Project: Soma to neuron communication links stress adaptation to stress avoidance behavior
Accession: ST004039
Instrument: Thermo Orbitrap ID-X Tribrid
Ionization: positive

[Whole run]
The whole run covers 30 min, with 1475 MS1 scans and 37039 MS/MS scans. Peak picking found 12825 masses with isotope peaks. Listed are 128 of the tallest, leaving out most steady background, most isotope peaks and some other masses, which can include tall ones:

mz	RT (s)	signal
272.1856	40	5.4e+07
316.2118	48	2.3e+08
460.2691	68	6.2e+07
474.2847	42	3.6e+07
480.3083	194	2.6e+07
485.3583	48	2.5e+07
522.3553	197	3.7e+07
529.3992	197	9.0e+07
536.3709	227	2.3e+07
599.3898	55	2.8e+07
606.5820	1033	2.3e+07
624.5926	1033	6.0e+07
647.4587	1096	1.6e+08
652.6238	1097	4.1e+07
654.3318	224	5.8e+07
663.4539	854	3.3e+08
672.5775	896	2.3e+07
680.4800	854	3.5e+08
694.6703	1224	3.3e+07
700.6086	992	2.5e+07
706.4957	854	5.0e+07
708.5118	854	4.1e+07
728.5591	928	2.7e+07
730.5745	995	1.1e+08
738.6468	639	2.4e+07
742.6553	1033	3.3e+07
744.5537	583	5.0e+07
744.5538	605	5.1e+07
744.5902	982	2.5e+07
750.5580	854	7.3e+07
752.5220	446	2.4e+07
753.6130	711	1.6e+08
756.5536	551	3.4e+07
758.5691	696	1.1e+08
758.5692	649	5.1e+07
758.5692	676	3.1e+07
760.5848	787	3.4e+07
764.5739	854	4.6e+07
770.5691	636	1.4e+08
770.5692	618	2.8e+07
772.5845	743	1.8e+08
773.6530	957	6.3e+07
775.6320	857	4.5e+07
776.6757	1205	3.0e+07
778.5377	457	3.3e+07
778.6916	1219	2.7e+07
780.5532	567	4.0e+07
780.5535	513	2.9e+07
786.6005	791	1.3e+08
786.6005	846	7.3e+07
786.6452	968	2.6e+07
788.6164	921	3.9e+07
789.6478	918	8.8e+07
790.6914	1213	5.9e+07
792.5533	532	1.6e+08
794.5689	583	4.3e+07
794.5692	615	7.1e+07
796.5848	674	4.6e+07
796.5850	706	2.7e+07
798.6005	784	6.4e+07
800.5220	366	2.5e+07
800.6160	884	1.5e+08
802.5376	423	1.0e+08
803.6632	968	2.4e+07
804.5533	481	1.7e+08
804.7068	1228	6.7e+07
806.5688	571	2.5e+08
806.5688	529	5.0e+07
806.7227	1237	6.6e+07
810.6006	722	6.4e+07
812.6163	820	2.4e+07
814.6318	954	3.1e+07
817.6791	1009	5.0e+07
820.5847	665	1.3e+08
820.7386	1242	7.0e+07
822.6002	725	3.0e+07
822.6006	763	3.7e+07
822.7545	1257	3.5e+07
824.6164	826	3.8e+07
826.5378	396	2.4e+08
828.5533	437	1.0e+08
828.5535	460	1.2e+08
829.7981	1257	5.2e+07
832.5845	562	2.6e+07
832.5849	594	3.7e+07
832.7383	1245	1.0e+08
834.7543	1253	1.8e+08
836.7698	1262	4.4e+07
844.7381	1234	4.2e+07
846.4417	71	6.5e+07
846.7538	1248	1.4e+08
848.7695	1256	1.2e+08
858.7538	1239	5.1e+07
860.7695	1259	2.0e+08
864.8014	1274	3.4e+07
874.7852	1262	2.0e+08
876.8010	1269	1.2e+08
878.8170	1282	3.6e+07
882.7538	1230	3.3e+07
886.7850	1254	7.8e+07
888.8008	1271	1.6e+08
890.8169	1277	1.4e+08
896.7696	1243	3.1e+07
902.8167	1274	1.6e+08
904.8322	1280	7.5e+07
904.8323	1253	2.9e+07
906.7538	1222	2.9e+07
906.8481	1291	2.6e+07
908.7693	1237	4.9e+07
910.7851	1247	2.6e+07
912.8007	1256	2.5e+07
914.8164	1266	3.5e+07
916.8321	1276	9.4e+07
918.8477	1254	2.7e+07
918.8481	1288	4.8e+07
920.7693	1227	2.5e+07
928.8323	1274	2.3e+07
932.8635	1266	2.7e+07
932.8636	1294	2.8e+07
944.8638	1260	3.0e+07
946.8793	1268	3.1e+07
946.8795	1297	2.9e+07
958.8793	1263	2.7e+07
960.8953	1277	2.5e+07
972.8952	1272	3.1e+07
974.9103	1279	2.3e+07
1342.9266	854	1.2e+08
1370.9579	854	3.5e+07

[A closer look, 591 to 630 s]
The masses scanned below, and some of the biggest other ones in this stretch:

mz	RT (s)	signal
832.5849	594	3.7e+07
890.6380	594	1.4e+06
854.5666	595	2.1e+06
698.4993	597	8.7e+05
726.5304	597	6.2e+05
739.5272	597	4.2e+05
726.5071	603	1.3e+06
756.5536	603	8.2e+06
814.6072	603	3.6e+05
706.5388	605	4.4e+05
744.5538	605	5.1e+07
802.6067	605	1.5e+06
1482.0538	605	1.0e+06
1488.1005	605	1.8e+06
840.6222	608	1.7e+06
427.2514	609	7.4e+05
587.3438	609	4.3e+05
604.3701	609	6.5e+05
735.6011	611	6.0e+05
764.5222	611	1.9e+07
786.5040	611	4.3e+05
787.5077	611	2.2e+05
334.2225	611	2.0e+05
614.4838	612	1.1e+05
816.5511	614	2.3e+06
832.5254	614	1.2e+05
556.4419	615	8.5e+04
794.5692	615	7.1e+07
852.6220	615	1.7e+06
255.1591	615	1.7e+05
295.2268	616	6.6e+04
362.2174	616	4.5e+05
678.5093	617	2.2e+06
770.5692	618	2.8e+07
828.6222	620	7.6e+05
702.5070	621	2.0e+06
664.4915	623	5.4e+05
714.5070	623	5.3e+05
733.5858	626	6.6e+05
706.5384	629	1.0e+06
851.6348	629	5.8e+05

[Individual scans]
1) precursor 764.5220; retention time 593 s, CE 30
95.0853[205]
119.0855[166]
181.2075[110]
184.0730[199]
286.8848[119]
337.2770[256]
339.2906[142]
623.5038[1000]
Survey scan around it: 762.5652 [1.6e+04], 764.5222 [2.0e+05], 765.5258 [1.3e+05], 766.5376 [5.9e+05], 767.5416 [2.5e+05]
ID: Ion formula C43H75NO8P+; adduct and structure open. Likely class: Glycerophospholipids.
Assigned peaks:
  m/z 95.0853 C7H11+
  m/z 119.0855 C9H11+
  m/z 184.0730 C5H15NO4P+
  m/z 339.2906 C24H37N+•
  m/z 623.5038 C41H67O4+ (C2H8NO4P lost)

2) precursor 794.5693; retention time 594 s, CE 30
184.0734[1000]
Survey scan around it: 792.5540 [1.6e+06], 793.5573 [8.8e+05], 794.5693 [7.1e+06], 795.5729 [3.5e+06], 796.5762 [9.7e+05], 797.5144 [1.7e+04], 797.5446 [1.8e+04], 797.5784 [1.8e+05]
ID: Likely formula C45H80NO8P ([M+H]+, ion C45H81NO8P+). Likely class: Glycerophospholipids.
Assigned peaks:
  m/z 184.0734 C5H15NO4P+

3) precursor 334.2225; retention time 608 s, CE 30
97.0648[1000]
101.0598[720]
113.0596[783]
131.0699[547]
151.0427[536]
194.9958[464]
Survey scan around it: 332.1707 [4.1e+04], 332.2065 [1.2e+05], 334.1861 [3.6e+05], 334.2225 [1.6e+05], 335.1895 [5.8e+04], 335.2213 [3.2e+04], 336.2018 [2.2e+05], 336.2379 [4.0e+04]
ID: Ion formula C16H32NO6+; adduct and structure open.
Assigned peaks:
  m/z 97.0648 C6H9O+
  m/z 101.0598 C5H9O2+
  m/z 113.0596 C6H9O2+
  m/z 131.0699 C6H11O3+

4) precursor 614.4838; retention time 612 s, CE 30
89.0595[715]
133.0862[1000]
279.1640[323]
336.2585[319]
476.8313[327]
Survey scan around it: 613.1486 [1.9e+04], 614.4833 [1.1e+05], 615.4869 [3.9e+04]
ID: Likely formula C31H64O10 ([M+NH4]+, ion C31H68NO10+).
Candidates for C31H64O10 [M+NH4]+, with the chance of each:
  CCCCCCCCCCCCCOCCOCCOCCOCCOCCOCCOCCOCCOCCO, p=18%
  something else, p=82%
Assigned peaks:
  m/z 89.0595 C4H9O2+
  m/z 133.0862 C6H13O3+

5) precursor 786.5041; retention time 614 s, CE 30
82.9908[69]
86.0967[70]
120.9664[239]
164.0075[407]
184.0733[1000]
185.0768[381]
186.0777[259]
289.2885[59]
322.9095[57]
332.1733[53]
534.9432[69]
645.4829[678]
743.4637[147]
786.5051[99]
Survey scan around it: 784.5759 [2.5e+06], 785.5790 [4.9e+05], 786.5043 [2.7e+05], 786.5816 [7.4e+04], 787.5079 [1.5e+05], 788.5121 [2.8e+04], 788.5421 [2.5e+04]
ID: Ion formula probably C43H74NNaO8P+.

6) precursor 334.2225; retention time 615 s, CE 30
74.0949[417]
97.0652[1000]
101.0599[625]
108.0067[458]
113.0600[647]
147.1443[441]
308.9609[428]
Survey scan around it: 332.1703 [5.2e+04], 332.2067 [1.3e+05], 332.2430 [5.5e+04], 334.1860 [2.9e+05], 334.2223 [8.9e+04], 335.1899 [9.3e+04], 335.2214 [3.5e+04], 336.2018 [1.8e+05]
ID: Ion formula C16H32NO6+; adduct and structure open. A better scan would help confirm this. The spectrum may be mixed.
Assigned peaks:
  m/z 97.0652 C6H9O+
  m/z 101.0599 C5H9O2+
  m/z 113.0600 C6H9O2+

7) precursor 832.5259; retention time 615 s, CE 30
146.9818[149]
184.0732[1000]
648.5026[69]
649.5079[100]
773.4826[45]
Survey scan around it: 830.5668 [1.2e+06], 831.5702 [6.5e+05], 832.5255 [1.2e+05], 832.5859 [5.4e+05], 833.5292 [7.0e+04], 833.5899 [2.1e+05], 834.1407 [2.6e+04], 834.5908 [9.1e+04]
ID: This mass peaks at the same time as that of scan 2, and the two masses fit one molecule, C45H80NO8P, as [M+H]+ there and [M+K]+ here. That would make the ion C45H80KNO8P+.

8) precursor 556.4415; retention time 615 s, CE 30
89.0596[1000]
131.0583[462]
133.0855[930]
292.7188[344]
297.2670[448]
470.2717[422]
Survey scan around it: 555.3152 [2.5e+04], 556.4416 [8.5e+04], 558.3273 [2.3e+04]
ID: Ion formula probably C28H62NO9+.
Assigned peaks:
  m/z 89.0596 C4H9O2+
  m/z 133.0855 C6H13O3+

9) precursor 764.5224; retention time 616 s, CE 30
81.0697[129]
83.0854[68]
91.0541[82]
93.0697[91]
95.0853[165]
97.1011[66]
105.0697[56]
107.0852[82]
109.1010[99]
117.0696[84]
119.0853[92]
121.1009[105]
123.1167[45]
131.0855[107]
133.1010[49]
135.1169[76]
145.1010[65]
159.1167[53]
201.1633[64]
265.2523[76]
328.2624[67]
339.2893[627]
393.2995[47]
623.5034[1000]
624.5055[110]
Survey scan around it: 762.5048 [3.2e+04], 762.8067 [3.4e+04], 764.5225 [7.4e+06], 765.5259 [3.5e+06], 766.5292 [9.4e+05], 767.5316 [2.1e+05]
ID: PE 38:6, C43H74NO8P, [M+H]+; phosphatidylethanolamine by its class-specific fragments.
Assigned peaks:
  m/z 81.0697 C6H9+
  m/z 83.0854 C6H11+
  m/z 91.0541 C7H7+
  m/z 93.0697 C7H9+
  m/z 95.0853 C7H11+
  m/z 97.1011 C7H13+
  m/z 105.0697 C8H9+
  m/z 107.0852 C8H11+
  m/z 109.1010 C8H13+
  m/z 117.0696 C9H9+
  m/z 119.0853 C9H11+
  m/z 121.1009 C9H13+
  m/z 123.1167 C9H15+
  m/z 131.0855 C10H11+
  m/z 133.1010 C10H13+
  m/z 135.1169 C10H15+
  m/z 145.1010 C11H13+
  m/z 159.1167 C12H15+
  m/z 201.1633 C15H21+
  m/z 265.2523 C18H33O+
  m/z 328.2624 C22H34NO+
  m/z 339.2893 C21H39O3+
  m/z 393.2995 C24H41O4+
  m/z 623.5034 C41H67O4+ (C2H8NO4P lost)

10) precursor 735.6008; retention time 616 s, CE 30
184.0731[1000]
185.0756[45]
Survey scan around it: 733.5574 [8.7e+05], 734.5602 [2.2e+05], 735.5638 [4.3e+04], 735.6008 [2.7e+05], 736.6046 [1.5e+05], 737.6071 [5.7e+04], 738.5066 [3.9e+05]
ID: A weak lead: SM 35:0;O3, C40H83N2O7P, [M+H]+.
Assigned peaks:
  m/z 184.0731 C5H15NO4P+

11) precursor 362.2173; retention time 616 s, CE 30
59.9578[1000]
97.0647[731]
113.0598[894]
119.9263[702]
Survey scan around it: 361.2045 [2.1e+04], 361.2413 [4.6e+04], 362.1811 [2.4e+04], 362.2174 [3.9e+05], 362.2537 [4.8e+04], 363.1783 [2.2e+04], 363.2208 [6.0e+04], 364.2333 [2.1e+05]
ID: Ion formula probably C17H32NO7+. A better scan would help confirm this. Some main peaks are unassigned, so the spectrum may be mixed.

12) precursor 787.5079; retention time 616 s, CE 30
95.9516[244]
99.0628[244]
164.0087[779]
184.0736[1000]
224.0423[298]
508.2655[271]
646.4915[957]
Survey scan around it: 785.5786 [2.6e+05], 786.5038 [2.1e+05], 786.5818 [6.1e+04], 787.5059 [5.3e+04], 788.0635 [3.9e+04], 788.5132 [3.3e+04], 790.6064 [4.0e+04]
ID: Ion formula probably C43H74NNaO8P+. Likely class: Glycerophospholipids. What was isolated is the M+1 isotope of that ion.

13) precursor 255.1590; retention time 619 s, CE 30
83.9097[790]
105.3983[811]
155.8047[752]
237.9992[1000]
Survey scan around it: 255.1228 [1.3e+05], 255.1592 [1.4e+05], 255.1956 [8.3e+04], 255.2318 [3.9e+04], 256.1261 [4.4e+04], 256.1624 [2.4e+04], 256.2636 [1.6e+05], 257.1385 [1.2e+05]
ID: Ion formula probably C14H23O4+. A better scan would help confirm this. Some main peaks are unassigned, so the spectrum may be mixed. The spectrum may be mixed.

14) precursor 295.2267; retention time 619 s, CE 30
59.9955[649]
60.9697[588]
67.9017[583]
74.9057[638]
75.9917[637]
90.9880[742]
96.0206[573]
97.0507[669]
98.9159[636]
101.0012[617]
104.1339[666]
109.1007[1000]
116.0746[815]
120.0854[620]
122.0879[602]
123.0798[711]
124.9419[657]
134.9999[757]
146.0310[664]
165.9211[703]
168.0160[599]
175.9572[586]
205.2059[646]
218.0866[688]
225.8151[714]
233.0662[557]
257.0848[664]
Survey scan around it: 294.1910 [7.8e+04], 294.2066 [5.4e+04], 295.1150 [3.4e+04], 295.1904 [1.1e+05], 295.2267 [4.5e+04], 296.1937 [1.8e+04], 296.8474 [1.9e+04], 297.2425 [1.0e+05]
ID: Ion formula probably C18H31O3+. Some main peaks are unassigned, so the spectrum may be mixed. The spectrum may be mixed.

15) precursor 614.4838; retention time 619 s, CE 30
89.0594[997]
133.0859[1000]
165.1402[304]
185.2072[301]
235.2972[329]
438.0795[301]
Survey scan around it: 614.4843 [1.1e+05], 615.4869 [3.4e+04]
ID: Ion formula probably C31H68NO10+.
Candidates for C31H64O10 [M+NH4]+, with the chance of each:
  CCCCCCCCCCCCCOCCOCCOCCOCCOCCOCCOCCOCCOCCO, p=16%
  something else, p=84%
Assigned peaks:
  m/z 89.0594 C4H9O2+
  m/z 133.0859 C6H13O3+

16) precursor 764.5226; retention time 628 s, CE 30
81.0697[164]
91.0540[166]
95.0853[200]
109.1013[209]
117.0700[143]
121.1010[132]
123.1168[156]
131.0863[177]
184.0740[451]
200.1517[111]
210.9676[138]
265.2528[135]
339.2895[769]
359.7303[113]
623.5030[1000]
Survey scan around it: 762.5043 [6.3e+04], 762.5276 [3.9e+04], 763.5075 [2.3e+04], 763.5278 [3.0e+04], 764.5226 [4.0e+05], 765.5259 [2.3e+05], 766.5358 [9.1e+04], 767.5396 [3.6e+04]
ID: Ion formula C43H75NO8P+; adduct and structure open. Likely class: Glycerophospholipids.
Assigned peaks:
  m/z 81.0697 C6H9+
  m/z 91.0540 C7H7+
  m/z 95.0853 C7H11+
  m/z 109.1013 C8H13+
  m/z 117.0700 C9H9+
  m/z 121.1010 C9H13+
  m/z 123.1168 C9H15+
  m/z 131.0863 C10H11+
  m/z 265.2528 C18H33O+
  m/z 339.2895 C21H39O3+
  m/z 623.5030 C41H67O4+ (C2H8NO4P lost)

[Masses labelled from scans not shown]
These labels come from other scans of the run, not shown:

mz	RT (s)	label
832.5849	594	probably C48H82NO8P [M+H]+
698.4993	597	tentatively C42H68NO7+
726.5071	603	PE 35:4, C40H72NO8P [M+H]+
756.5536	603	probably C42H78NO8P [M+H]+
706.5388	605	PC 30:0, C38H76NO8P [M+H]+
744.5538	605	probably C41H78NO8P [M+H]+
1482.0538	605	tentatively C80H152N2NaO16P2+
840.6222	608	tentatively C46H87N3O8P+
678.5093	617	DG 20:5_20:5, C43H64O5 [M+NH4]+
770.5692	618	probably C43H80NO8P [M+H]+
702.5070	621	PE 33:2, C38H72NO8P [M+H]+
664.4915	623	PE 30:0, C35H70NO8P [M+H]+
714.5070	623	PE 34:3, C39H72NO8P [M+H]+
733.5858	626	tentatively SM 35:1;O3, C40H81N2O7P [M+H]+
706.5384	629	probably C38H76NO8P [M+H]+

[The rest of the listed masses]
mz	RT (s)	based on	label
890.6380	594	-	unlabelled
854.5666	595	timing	probably [M+Na]+ of the molecule that gives 832.5849 (C48H82NO8P)
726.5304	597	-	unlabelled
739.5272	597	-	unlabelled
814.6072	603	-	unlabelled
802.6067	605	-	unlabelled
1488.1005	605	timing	probably [2M+H]+ of the molecule that gives 744.5538 (C41H78NO8P)
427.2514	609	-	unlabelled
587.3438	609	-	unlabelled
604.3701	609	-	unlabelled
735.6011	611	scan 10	tentatively SM 35:0;O3, C40H83N2O7P [M+H]+
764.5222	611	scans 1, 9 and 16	PE 38:6, C43H74NO8P [M+H]+
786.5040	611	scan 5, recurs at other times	tentatively C43H74NNaO8P+ (perhaps background, or a peak's tail)
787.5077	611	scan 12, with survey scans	probably an isotope peak of 786.5040
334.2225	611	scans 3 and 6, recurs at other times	C16H32NO6+ (perhaps background, or a peak's tail)
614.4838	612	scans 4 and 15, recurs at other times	probably C31H64O10 [M+NH4]+ (perhaps background, or a peak's tail)
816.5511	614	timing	probably [M+Na]+ of the molecule that gives 794.5692 (C45H80NO8P)
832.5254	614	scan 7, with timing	probably [M+K]+ of the molecule that gives 794.5692 (C45H80NO8P)
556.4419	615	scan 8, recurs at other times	tentatively C28H62NO9+ (perhaps background, or a peak's tail)
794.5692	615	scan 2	probably C45H80NO8P [M+H]+
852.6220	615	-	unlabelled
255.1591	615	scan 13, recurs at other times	tentatively C14H23O4+ (the spectrum may be mixed) (perhaps background, or a peak's tail)
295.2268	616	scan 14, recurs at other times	tentatively C18H31O3+ (the spectrum may be mixed) (perhaps background, or a peak's tail)
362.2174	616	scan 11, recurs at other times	tentatively C17H32NO7+ (the spectrum may be mixed) (perhaps background, or a peak's tail)
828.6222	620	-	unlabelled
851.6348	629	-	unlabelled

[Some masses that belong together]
- At 594 s, 2 masses probably come from one molecule, C48H82NO8P: 832.5849 [M+H]+ and 854.5666 [M+Na]+.
- At 605 s, 2 masses probably come from one molecule, C41H78NO8P: 744.5538 [M+H]+ and 1488.1005 [2M+H]+.
- At 615 s, 3 masses probably come from one molecule, C45H80NO8P: 794.5692 [M+H]+, 816.5511 [M+Na]+ and 832.5254 [M+K]+.